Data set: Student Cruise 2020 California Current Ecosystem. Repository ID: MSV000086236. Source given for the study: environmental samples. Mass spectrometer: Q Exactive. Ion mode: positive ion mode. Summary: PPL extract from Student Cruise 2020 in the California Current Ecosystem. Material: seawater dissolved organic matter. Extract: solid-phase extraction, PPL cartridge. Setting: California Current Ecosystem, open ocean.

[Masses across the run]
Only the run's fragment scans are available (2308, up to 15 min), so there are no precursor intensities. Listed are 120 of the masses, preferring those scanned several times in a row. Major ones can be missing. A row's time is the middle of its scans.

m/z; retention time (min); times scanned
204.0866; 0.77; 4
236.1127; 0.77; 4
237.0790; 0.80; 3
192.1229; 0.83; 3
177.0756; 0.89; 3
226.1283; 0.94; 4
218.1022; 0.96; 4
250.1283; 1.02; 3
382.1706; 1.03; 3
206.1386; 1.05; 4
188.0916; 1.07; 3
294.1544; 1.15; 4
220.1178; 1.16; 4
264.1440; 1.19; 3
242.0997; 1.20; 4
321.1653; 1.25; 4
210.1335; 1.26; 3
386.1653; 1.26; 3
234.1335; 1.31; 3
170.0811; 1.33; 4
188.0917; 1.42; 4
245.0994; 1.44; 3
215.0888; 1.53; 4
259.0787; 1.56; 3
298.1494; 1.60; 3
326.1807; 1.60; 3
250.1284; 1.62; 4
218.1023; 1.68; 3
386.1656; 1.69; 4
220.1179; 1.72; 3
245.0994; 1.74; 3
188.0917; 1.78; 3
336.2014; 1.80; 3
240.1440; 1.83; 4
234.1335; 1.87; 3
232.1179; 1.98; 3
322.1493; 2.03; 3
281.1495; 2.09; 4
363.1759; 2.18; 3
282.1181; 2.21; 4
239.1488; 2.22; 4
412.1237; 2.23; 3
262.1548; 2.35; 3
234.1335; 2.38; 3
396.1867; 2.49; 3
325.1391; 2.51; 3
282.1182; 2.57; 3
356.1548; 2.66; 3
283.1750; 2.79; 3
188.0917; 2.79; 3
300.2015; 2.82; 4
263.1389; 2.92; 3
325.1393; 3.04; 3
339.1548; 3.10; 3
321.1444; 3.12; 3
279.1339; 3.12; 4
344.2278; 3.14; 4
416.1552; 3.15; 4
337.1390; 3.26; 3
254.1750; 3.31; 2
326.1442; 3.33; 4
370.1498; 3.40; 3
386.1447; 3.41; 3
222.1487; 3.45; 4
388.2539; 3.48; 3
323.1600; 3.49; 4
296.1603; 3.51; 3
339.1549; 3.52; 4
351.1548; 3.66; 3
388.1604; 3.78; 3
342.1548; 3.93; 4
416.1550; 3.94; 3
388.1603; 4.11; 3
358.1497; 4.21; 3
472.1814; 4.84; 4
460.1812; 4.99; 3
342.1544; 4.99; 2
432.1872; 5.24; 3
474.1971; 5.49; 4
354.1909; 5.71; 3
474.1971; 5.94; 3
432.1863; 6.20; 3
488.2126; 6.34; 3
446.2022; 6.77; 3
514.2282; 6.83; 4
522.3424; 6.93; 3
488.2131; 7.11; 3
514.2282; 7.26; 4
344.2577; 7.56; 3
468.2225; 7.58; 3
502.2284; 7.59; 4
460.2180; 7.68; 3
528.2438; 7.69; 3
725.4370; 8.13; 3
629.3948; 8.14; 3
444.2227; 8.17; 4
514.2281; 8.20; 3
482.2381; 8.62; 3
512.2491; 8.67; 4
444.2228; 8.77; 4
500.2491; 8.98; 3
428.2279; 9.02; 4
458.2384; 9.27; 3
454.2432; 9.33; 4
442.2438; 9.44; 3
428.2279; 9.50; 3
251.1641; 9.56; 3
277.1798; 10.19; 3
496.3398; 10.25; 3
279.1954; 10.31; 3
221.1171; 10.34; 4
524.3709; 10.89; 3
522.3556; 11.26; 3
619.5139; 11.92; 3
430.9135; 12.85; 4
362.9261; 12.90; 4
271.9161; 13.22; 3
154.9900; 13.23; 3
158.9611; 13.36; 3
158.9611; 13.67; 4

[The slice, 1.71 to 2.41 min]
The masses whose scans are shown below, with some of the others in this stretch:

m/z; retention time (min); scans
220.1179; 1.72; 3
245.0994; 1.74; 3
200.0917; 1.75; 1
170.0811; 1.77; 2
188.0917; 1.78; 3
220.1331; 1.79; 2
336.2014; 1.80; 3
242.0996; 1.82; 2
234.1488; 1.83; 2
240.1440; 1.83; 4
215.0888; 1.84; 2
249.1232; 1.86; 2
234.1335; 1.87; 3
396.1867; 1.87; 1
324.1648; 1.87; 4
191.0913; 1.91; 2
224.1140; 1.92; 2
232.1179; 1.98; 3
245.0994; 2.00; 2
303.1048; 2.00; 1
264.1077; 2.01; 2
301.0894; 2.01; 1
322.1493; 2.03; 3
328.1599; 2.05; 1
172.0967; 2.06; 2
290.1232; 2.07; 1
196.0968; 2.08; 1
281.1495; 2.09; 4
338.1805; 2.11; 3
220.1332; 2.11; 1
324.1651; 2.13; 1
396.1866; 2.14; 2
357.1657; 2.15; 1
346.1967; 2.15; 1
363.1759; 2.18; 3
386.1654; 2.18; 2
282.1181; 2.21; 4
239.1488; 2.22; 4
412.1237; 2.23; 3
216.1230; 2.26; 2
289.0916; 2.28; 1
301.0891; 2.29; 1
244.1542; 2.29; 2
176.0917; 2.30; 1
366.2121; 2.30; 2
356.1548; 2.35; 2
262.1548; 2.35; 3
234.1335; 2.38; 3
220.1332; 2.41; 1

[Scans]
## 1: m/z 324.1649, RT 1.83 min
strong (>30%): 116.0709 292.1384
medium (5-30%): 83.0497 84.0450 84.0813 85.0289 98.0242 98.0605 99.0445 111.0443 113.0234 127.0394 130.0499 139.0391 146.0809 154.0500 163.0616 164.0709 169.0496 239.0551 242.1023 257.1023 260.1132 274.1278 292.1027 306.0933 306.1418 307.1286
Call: Low-mass fragments fit 163.0616 C7H7N4O+, 154.0500 C7H8NO3+, 139.0391 C7H7O3+, 130.0499 C5H8NO3+, 127.0394 C6H7O3+, 116.0709 C5H10NO2+, 113.0234 C5H5O3+, 111.0443 C6H7O2+, 99.0445 C5H7O2+, 98.0605 C5H8NO+, 98.0242 C4H4NO2+, 85.0289 C4H5O2+, 84.0813 C5H10N+, 84.0450 C4H6NO+, 83.0497 C5H7O+. No confident formula. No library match.

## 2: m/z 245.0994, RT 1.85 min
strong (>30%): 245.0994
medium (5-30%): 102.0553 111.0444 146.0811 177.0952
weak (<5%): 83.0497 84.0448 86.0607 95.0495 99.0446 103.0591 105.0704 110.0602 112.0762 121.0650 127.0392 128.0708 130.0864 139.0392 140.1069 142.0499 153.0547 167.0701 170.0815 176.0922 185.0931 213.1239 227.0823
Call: Low-mass fragments fit 170.0815 C8H12NO3+, 140.1069 C8H14NO+, 128.0708 C6H10NO2+, 121.0650 C8H9O+, 110.0602 C6H8NO+, 105.0704 C8H9+, 102.0553 C4H8NO2+, 95.0495 C6H7O+, 84.0448 C4H6NO+, 83.0497 C5H7O+. Often a marker: 84.0448 (glutamate or glutamine fragment); isomers are possible. No confident formula. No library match.

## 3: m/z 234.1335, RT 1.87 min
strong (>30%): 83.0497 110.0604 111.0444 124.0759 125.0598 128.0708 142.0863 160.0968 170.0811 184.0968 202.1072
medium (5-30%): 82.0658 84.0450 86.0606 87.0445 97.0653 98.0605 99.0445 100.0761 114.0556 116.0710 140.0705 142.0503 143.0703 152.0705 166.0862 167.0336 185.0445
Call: Tentatively N-(4-hydroxy-2,5-dimethoxy-6-methyloxan-3-yl)acetamide, COC1OC(C)C(OC)C(O)C1NC(C)=O or a related isomer (C10H19NO5, [M+H]+). Likely class: Organooxygen compounds.
Assigned peaks: 202.1072 C9H16NO4+ | 184.0968 C9H14NO3+ | 170.0811 C8H12NO3+ | 166.0862 C9H12NO2+ | 160.0968 C7H14NO3+ | 152.0705 C8H10NO2+ | 143.0703 C7H11O3+ | 142.0863 C7H12NO2+ | 140.0705 C7H10NO2+ | 128.0708 C6H10NO2+ | 125.0598 C7H9O2+ | 124.0759 C7H10NO+ | 116.0710 C5H10NO2+ | 114.0556 C5H8NO2+ | 111.0444 C6H7O2+ | 110.0604 C6H8NO+ | 100.0761 C5H10NO+ | 99.0445 C5H7O2+ | 98.0605 C5H8NO+ | 97.0653 C6H9O+ | 87.0445 C4H7O2+ | 86.0606 C4H8NO+ | 84.0450 C4H6NO+ | 83.0497 C5H7O+ | 82.0658 C5H8N+

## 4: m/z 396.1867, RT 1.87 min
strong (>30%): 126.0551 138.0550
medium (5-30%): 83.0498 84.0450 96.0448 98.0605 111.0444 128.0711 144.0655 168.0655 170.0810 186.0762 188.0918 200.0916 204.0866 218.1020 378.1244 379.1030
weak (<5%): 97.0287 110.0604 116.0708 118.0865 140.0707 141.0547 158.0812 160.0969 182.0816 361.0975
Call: Tentatively COC1OC(C)C(OC2OC(CO)C(O)C(OC)C2NC(C)=O)C(O)C1O or a related isomer (C16H29NO10, [M+H]+).
Assigned peaks: 218.1020 C9H16NO5+ | 204.0866 C8H14NO5+ | 200.0916 C9H14NO4+ | 188.0918 C8H14NO4+ | 186.0762 C8H12NO4+ | 170.0810 C8H12NO3+ | 168.0655 C8H10NO3+ | 160.0969 C7H14NO3+ | 158.0812 C7H12NO3+ | 144.0655 C6H10NO3+ | 141.0547 C7H9O3+ | 140.0707 C7H10NO2+ | 138.0550 C7H8NO2+ | 128.0711 C6H10NO2+ | 126.0551 C6H8NO2+ | 118.0865 C5H12NO2+ | 111.0444 C6H7O2+ | 110.0604 C6H8NO+ | 98.0605 C5H8NO+ | 96.0448 C5H6NO+ | 84.0450 C4H6NO+ | 83.0498 C5H7O+

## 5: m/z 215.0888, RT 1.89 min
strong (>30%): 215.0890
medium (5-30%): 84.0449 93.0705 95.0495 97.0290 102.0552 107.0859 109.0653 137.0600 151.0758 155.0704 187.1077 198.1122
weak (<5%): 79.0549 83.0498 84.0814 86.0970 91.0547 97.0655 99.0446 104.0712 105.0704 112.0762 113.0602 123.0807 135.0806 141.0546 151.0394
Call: Low-mass fragments fit 141.0546 C7H9O3+, 105.0704 C8H9+, 91.0547 C7H7+, 79.0549 C6H7+. Often a marker: 91.0547 (benzyl or tropylium); isomers are possible. No confident formula. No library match.

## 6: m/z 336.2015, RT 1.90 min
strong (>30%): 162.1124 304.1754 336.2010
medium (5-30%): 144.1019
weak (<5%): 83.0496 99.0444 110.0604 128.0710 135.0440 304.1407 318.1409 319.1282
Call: Likely formula C15H29NO7 ([M+H]+, ion C15H30NO7+).
Assigned peaks: 336.2010 C15H30NO7+ precursor | 162.1124 C7H16NO3+ | 144.1019 C7H14NO2+ | 99.0444 C5H7O2+

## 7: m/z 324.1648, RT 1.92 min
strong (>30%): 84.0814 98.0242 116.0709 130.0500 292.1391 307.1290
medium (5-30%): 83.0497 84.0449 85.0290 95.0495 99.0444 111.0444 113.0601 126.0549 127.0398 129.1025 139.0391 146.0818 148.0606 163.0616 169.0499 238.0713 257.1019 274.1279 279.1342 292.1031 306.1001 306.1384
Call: Mass differences fit CH4O to 292.1391. Low-mass fragments fit 163.0616 C7H7N4O+, 148.0606 C5H10NO4+, 146.0818 C6H12NO3+, 139.0391 C7H7O3+, 130.0500 C5H8NO3+, 129.1025 C6H13N2O+, 127.0398 C6H7O3+, 116.0709 C5H10NO2+, 113.0601 C6H9O2+, 111.0444 C6H7O2+, 99.0444 C5H7O2+, 98.0242 C4H4NO2+, 95.0495 C6H7O+, 85.0290 C4H5O2+, 84.0814 C5H10N+, 84.0449 C4H6NO+, 83.0497 C5H7O+. Often a marker: 84.0814 (lysine or pipecolate immonium), 84.0449 (glutamate or glutamine fragment); isomers are possible. No confident formula. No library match.

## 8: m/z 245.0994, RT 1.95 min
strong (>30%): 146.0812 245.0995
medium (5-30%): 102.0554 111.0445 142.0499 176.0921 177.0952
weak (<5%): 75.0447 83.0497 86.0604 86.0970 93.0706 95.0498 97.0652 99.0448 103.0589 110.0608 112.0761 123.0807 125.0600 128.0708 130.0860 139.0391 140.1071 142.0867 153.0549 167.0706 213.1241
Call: Low-mass fragments fit 142.0867 C7H12NO2+, 140.1071 C8H14NO+, 128.0708 C6H10NO2+, 112.0761 C6H10NO+, 102.0554 C4H8NO2+, 95.0498 C6H7O+, 93.0706 C7H9+, 86.0604 C4H8NO+, 83.0497 C5H7O+, 75.0447 C3H7O2+. No confident formula. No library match.

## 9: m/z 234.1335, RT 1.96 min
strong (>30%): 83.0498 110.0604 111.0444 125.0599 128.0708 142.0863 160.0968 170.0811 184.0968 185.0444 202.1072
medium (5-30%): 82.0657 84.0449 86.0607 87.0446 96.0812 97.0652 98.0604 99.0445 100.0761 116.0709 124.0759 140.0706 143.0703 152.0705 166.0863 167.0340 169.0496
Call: Tentatively N-(4-hydroxy-2,5-dimethoxy-6-methyloxan-3-yl)acetamide, COC1OC(C)C(OC)C(O)C1NC(C)=O or a related isomer (C10H19NO5, [M+H]+). Likely class: Organooxygen compounds.
Assigned peaks: 202.1072 C9H16NO4+ | 184.0968 C9H14NO3+ | 170.0811 C8H12NO3+ | 166.0863 C9H12NO2+ | 160.0968 C7H14NO3+ | 152.0705 C8H10NO2+ | 143.0703 C7H11O3+ | 142.0863 C7H12NO2+ | 140.0706 C7H10NO2+ | 128.0708 C6H10NO2+ | 125.0599 C7H9O2+ | 124.0759 C7H10NO+ | 116.0709 C5H10NO2+ | 111.0444 C6H7O2+ | 110.0604 C6H8NO+ | 100.0761 C5H10NO+ | 99.0445 C5H7O2+ | 98.0604 C5H8NO+ | 97.0652 C6H9O+ | 96.0812 C6H10N+ | 87.0446 C4H7O2+ | 86.0607 C4H8NO+ | 84.0449 C4H6NO+ | 83.0498 C5H7O+ | 82.0657 C5H8N+

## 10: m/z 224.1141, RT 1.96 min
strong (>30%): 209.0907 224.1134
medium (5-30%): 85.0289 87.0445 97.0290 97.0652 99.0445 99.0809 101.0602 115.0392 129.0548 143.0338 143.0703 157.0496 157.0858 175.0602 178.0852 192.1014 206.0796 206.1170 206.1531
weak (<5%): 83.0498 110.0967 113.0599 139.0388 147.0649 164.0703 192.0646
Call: Likely formula C9H13N5O2 ([M+H]+, ion C9H14N5O2+). This scan alone may not settle the call.
Possible structures for C9H13N5O2 [M+H]+ (probability): 8-(dimethylamino)-3,7-dimethylpurine-2,6-dione, CN(C)c1nc2c(c(=O)[nH]c(=O)n2C)n1C (0.10) | not listed (0.90)
Assigned peaks: 224.1134 C9H14N5O2+ precursor | 209.0907 C8H11N5O2+• | 206.0796 C9H10N4O2+• | 178.0852 C8H10N4O+• | 113.0599 C6H9O2+ | 110.0967 C7H12N+ | 101.0602 C5H9O2+ | 99.0809 C6H11O+ | 99.0445 C5H7O2+ | 97.0652 C6H9O+ | 97.0290 C5H5O2+ | 87.0445 C4H7O2+ | 85.0289 C4H5O2+ | 83.0498 C5H7O+

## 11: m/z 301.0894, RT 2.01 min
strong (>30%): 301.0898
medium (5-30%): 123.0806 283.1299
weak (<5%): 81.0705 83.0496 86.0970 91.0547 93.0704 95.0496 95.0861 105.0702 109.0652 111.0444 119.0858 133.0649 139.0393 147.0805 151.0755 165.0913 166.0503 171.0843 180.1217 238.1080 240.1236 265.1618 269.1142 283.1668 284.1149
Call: Low-mass fragments fit 147.0805 C10H11O+, 139.0393 C7H7O3+, 133.0649 C9H9O+, 123.0806 C8H11O+, 119.0858 C9H11+, 111.0444 C6H7O2+, 109.0652 C7H9O+, 105.0702 C8H9+, 95.0861 C7H11+, 95.0496 C6H7O+, 93.0704 C7H9+, 91.0547 C7H7+, 86.0970 C5H12N+, 83.0496 C5H7O+, 81.0705 C6H9+. Often a marker: 91.0547 (benzyl or tropylium), 86.0970 (leucine or isoleucine immonium); isomers are possible. No confident formula. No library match.

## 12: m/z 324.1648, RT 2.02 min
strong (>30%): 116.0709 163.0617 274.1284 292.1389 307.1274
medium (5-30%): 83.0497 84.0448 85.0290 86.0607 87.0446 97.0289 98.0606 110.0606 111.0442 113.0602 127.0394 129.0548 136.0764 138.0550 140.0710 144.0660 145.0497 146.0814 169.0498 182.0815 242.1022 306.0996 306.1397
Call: Mass differences fit CH4O to 292.1389. Low-mass fragments fit 146.0814 C6H12NO3+, 145.0497 C6H9O4+, 144.0660 C6H10NO3+, 140.0710 C7H10NO2+, 138.0550 C7H8NO2+, 136.0764 C8H10NO+, 129.0548 C6H9O3+, 127.0394 C6H7O3+, 116.0709 C5H10NO2+, 113.0602 C6H9O2+, 111.0442 C6H7O2+, 110.0606 C6H8NO+, 98.0606 C5H8NO+, 97.0289 C5H5O2+, 87.0446 C4H7O2+, 86.0607 C4H8NO+, 85.0290 C4H5O2+, 84.0448 C4H6NO+, 83.0497 C5H7O+. Often a marker: 136.0764 (tyrosine immonium); isomers are possible. No confident formula. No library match.

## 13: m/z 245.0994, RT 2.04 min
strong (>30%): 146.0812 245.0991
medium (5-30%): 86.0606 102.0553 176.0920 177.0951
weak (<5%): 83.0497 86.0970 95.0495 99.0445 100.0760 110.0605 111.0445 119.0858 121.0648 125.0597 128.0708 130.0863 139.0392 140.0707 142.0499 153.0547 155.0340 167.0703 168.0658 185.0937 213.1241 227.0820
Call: Ion formula C9H18NaO6+; adduct and structure open. This ion alone may not settle the call.

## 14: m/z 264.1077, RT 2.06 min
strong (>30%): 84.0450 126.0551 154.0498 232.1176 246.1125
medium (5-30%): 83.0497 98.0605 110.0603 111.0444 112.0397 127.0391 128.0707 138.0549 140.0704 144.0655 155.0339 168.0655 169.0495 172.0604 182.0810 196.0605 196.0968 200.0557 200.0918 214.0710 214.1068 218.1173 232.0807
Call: Likely formula C10H17NO7 ([M+H]+, ion C10H18NO7+).
Assigned peaks: 214.0710 C9H12NO5+ | 200.0918 C9H14NO4+ | 200.0557 C8H10NO5+ | 196.0605 C9H10NO4+ | 182.0810 C9H12NO3+ | 172.0604 C7H10NO4+ | 169.0495 C8H9O4+ | 168.0655 C8H10NO3+ | 155.0339 C7H7O4+ | 154.0498 C7H8NO3+ | 144.0655 C6H10NO3+ | 140.0704 C7H10NO2+ | 138.0549 C7H8NO2+ | 128.0707 C6H10NO2+ | 127.0391 C6H7O3+ | 126.0551 C6H8NO2+ | 112.0397 C5H6NO2+ | 111.0444 C6H7O2+ | 110.0603 C6H8NO+ | 98.0605 C5H8NO+ | 84.0450 C4H6NO+ | 83.0497 C5H7O+

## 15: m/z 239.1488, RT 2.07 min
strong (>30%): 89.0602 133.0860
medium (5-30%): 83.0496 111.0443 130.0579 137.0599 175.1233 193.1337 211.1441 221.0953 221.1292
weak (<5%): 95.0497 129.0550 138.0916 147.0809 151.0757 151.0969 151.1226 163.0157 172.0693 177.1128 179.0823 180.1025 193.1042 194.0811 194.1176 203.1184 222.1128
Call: Formula candidates: C10H23O6+, score 0.65. If right, neutral C10H22O6, [M+H]+. Under C10H23O6+: fragment formulas: 137.0599 C8H9O2+, 133.0860 C6H13O3+, 111.0443 C6H7O2+, 89.0602 C4H9O2+, 83.0496 C5H7O+. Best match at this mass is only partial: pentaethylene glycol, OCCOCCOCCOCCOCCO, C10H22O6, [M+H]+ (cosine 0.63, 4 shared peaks).

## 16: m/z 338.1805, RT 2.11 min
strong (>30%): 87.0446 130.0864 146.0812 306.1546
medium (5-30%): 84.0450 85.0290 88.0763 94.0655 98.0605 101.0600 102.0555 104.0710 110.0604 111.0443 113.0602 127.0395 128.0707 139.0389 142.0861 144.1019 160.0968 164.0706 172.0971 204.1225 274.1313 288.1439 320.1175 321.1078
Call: Likely formula C14H27NO8 ([M+H]+, ion C14H28NO8+). Likely class: Organooxygen compounds.
Assigned peaks: 172.0971 C8H14NO3+ | 164.0706 C9H10NO2+ | 160.0968 C7H14NO3+ | 146.0812 C6H12NO3+ | 144.1019 C7H14NO2+ | 142.0861 C7H12NO2+ | 139.0389 C7H7O3+ | 130.0864 C6H12NO2+ | 128.0707 C6H10NO2+ | 127.0395 C6H7O3+ | 113.0602 C6H9O2+ | 111.0443 C6H7O2+ | 110.0604 C6H8NO+ | 104.0710 C4H10NO2+ | 102.0555 C4H8NO2+ | 101.0600 C5H9O2+ | 98.0605 C5H8NO+ | 94.0655 C6H8N+ | 88.0763 C4H10NO+ | 87.0446 C4H7O2+ | 85.0290 C4H5O2+ | 84.0450 C4H6NO+

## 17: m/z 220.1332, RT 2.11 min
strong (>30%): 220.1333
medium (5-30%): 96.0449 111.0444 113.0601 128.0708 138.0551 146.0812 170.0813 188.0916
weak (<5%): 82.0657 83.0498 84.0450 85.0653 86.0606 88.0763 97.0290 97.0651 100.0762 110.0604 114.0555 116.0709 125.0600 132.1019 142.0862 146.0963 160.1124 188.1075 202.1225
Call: Likely formula C13H17NO2 ([M+H]+, ion C13H18NO2+).
Assigned peaks: 220.1333 C13H18NO2+ precursor | 202.1225 C13H16NO+ | 188.1075 C12H14NO+ | 160.1124 C11H14N+ | 146.0963 C10H12N+ | 142.0862 C7H12NO2+ | 138.0551 C7H8NO2+ | 132.1019 C6H14NO2+ | 128.0708 C6H10NO2+ | 125.0600 C7H9O2+ | 116.0709 C5H10NO2+ | 114.0555 C5H8NO2+ | 113.0601 C6H9O2+ | 111.0444 C6H7O2+ | 110.0604 C6H8NO+ | 100.0762 C5H10NO+ | 97.0651 C6H9O+ | 97.0290 C5H5O2+ | 96.0449 C5H6NO+ | 88.0763 C4H10NO+ | 86.0606 C4H8NO+ | 85.0653 C5H9O+ | 84.0450 C4H6NO+ | 83.0498 C5H7O+ | 82.0657 C5H8N+

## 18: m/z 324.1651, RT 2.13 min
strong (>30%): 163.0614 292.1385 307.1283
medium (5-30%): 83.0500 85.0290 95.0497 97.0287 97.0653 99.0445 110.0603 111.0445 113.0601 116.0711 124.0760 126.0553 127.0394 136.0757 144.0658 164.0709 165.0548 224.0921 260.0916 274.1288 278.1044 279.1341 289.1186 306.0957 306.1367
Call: Low-mass fragments fit 144.0658 C6H10NO3+, 127.0394 C6H7O3+, 124.0760 C7H10NO+, 116.0711 C5H10NO2+, 113.0601 C6H9O2+, 111.0445 C6H7O2+, 110.0603 C6H8NO+, 99.0445 C5H7O2+, 97.0653 C6H9O+, 97.0287 C5H5O2+, 95.0497 C6H7O+, 85.0290 C4H5O2+. No confident formula. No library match.

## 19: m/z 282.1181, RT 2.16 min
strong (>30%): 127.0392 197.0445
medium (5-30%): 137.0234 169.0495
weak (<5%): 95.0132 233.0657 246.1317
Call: Likely formula C10H16O8 ([M+NH4]+, ion C10H20NO8+).
Assigned peaks: 197.0445 C9H9O5+ | 169.0495 C8H9O4+ | 137.0234 C7H5O3+ | 127.0392 C6H7O3+

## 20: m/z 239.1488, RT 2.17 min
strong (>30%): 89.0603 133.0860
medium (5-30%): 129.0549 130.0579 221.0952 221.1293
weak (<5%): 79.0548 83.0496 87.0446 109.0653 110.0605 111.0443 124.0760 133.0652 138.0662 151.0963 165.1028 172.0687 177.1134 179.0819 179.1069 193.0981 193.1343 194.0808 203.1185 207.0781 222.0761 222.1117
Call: Formula candidates: C10H23O6+, score 0.67. If right, neutral C10H22O6, [M+H]+. Under C10H23O6+: peaks explained: 133.0860 C6H13O3+, 129.0549 C6H9O3+, 89.0603 C4H9O2+. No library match.

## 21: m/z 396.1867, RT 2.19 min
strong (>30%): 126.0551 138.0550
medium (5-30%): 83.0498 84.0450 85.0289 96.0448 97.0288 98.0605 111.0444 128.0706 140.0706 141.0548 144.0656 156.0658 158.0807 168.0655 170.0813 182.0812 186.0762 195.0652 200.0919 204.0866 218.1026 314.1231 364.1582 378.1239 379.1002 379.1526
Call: Tentatively COC1OC(C)C(OC2OC(CO)C(O)C(OC)C2NC(C)=O)C(O)C1O or a related isomer (C16H29NO10, [M+H]+). Likely class: Organooxygen compounds.
Assigned peaks: 218.1026 C9H16NO5+ | 204.0866 C8H14NO5+ | 200.0919 C9H14NO4+ | 195.0652 C10H11O4+ | 186.0762 C8H12NO4+ | 182.0812 C9H12NO3+ | 170.0813 C8H12NO3+ | 168.0655 C8H10NO3+ | 158.0807 C7H12NO3+ | 156.0658 C7H10NO3+ | 144.0656 C6H10NO3+ | 141.0548 C7H9O3+ | 140.0706 C7H10NO2+ | 138.0550 C7H8NO2+ | 128.0706 C6H10NO2+ | 126.0551 C6H8NO2+ | 111.0444 C6H7O2+ | 98.0605 C5H8NO+ | 97.0288 C5H5O2+ | 96.0448 C5H6NO+ | 85.0289 C4H5O2+ | 84.0450 C4H6NO+ | 83.0498 C5H7O+

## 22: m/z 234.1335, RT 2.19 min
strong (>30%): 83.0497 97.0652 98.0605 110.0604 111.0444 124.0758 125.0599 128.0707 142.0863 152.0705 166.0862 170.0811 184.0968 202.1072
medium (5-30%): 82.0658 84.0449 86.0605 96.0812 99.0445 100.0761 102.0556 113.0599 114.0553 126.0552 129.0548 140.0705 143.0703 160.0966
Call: Tentatively N-(4-hydroxy-2,5-dimethoxy-6-methyloxan-3-yl)acetamide, COC1OC(C)C(OC)C(O)C1NC(C)=O or a related isomer (C10H19NO5, [M+H]+). Likely class: Organooxygen compounds.
Assigned peaks: 202.1072 C9H16NO4+ | 184.0968 C9H14NO3+ | 170.0811 C8H12NO3+ | 166.0862 C9H12NO2+ | 160.0966 C7H14NO3+ | 152.0705 C8H10NO2+ | 143.0703 C7H11O3+ | 142.0863 C7H12NO2+ | 140.0705 C7H10NO2+ | 129.0548 C6H9O3+ | 128.0707 C6H10NO2+ | 126.0552 C6H8NO2+ | 125.0599 C7H9O2+ | 124.0758 C7H10NO+ | 114.0553 C5H8NO2+ | 113.0599 C6H9O2+ | 111.0444 C6H7O2+ | 110.0604 C6H8NO+ | 102.0556 C4H8NO2+ | 100.0761 C5H10NO+ | 99.0445 C5H7O2+ | 98.0605 C5H8NO+ | 97.0652 C6H9O+ | 96.0812 C6H10N+ | 86.0605 C4H8NO+ | 84.0449 C4H6NO+ | 83.0497 C5H7O+ | 82.0658 C5H8N+

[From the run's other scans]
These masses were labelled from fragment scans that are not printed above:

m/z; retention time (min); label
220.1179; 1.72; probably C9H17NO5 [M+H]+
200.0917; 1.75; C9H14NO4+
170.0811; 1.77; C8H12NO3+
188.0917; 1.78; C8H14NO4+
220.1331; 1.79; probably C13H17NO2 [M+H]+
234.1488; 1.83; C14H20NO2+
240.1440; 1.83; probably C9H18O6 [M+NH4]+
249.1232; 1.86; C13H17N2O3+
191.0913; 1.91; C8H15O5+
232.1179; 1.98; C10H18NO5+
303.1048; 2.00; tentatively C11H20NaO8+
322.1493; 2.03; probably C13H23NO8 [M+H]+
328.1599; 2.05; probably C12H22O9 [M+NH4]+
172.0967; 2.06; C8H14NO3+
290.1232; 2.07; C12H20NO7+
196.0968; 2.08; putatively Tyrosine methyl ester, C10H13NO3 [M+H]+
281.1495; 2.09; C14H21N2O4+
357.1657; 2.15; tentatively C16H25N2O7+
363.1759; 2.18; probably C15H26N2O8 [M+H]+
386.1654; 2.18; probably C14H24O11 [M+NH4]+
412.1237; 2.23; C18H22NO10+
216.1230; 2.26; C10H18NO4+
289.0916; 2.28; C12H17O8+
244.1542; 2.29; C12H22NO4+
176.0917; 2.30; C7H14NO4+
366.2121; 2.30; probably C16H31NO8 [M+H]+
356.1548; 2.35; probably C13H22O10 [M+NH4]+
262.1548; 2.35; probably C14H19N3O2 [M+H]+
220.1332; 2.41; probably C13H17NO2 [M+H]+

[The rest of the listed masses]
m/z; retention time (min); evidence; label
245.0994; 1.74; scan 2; not assigned
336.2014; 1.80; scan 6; probably C15H29NO7 [M+H]+
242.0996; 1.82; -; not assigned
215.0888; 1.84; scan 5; not assigned
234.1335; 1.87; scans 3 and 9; tentatively N-(4-hydroxy-2,5-dimethoxy-6-methyloxan-3-yl)acetamide or an isomer, C10H19NO5 [M+H]+
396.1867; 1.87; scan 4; tentatively COC1OC(C)C(OC2OC(CO)C(O)C(OC)C2NC(C)=O)C(O)C1O or an isomer, C16H29NO10 [M+H]+
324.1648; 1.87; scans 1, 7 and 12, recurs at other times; not assigned (perhaps background, or a peak's tail)
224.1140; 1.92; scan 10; probably C9H13N5O2 [M+H]+
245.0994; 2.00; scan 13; probably C9H18NaO6+
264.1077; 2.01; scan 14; probably C10H17NO7 [M+H]+
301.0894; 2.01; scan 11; not assigned
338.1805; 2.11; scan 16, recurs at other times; probably C14H27NO8 [M+H]+ (perhaps background, or a peak's tail)
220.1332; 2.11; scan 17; probably C13H17NO2 [M+H]+
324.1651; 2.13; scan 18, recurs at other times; not assigned (perhaps background, or a peak's tail)
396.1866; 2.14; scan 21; tentatively COC1OC(C)C(OC2OC(CO)C(O)C(OC)C2NC(C)=O)C(O)C1O or an isomer, C16H29NO10 [M+H]+
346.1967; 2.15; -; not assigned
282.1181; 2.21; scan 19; probably C10H16O8 [M+NH4]+
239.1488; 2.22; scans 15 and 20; not assigned
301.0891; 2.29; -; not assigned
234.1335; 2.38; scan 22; tentatively N-(4-hydroxy-2,5-dimethoxy-6-methyloxan-3-yl)acetamide or an isomer, C10H19NO5 [M+H]+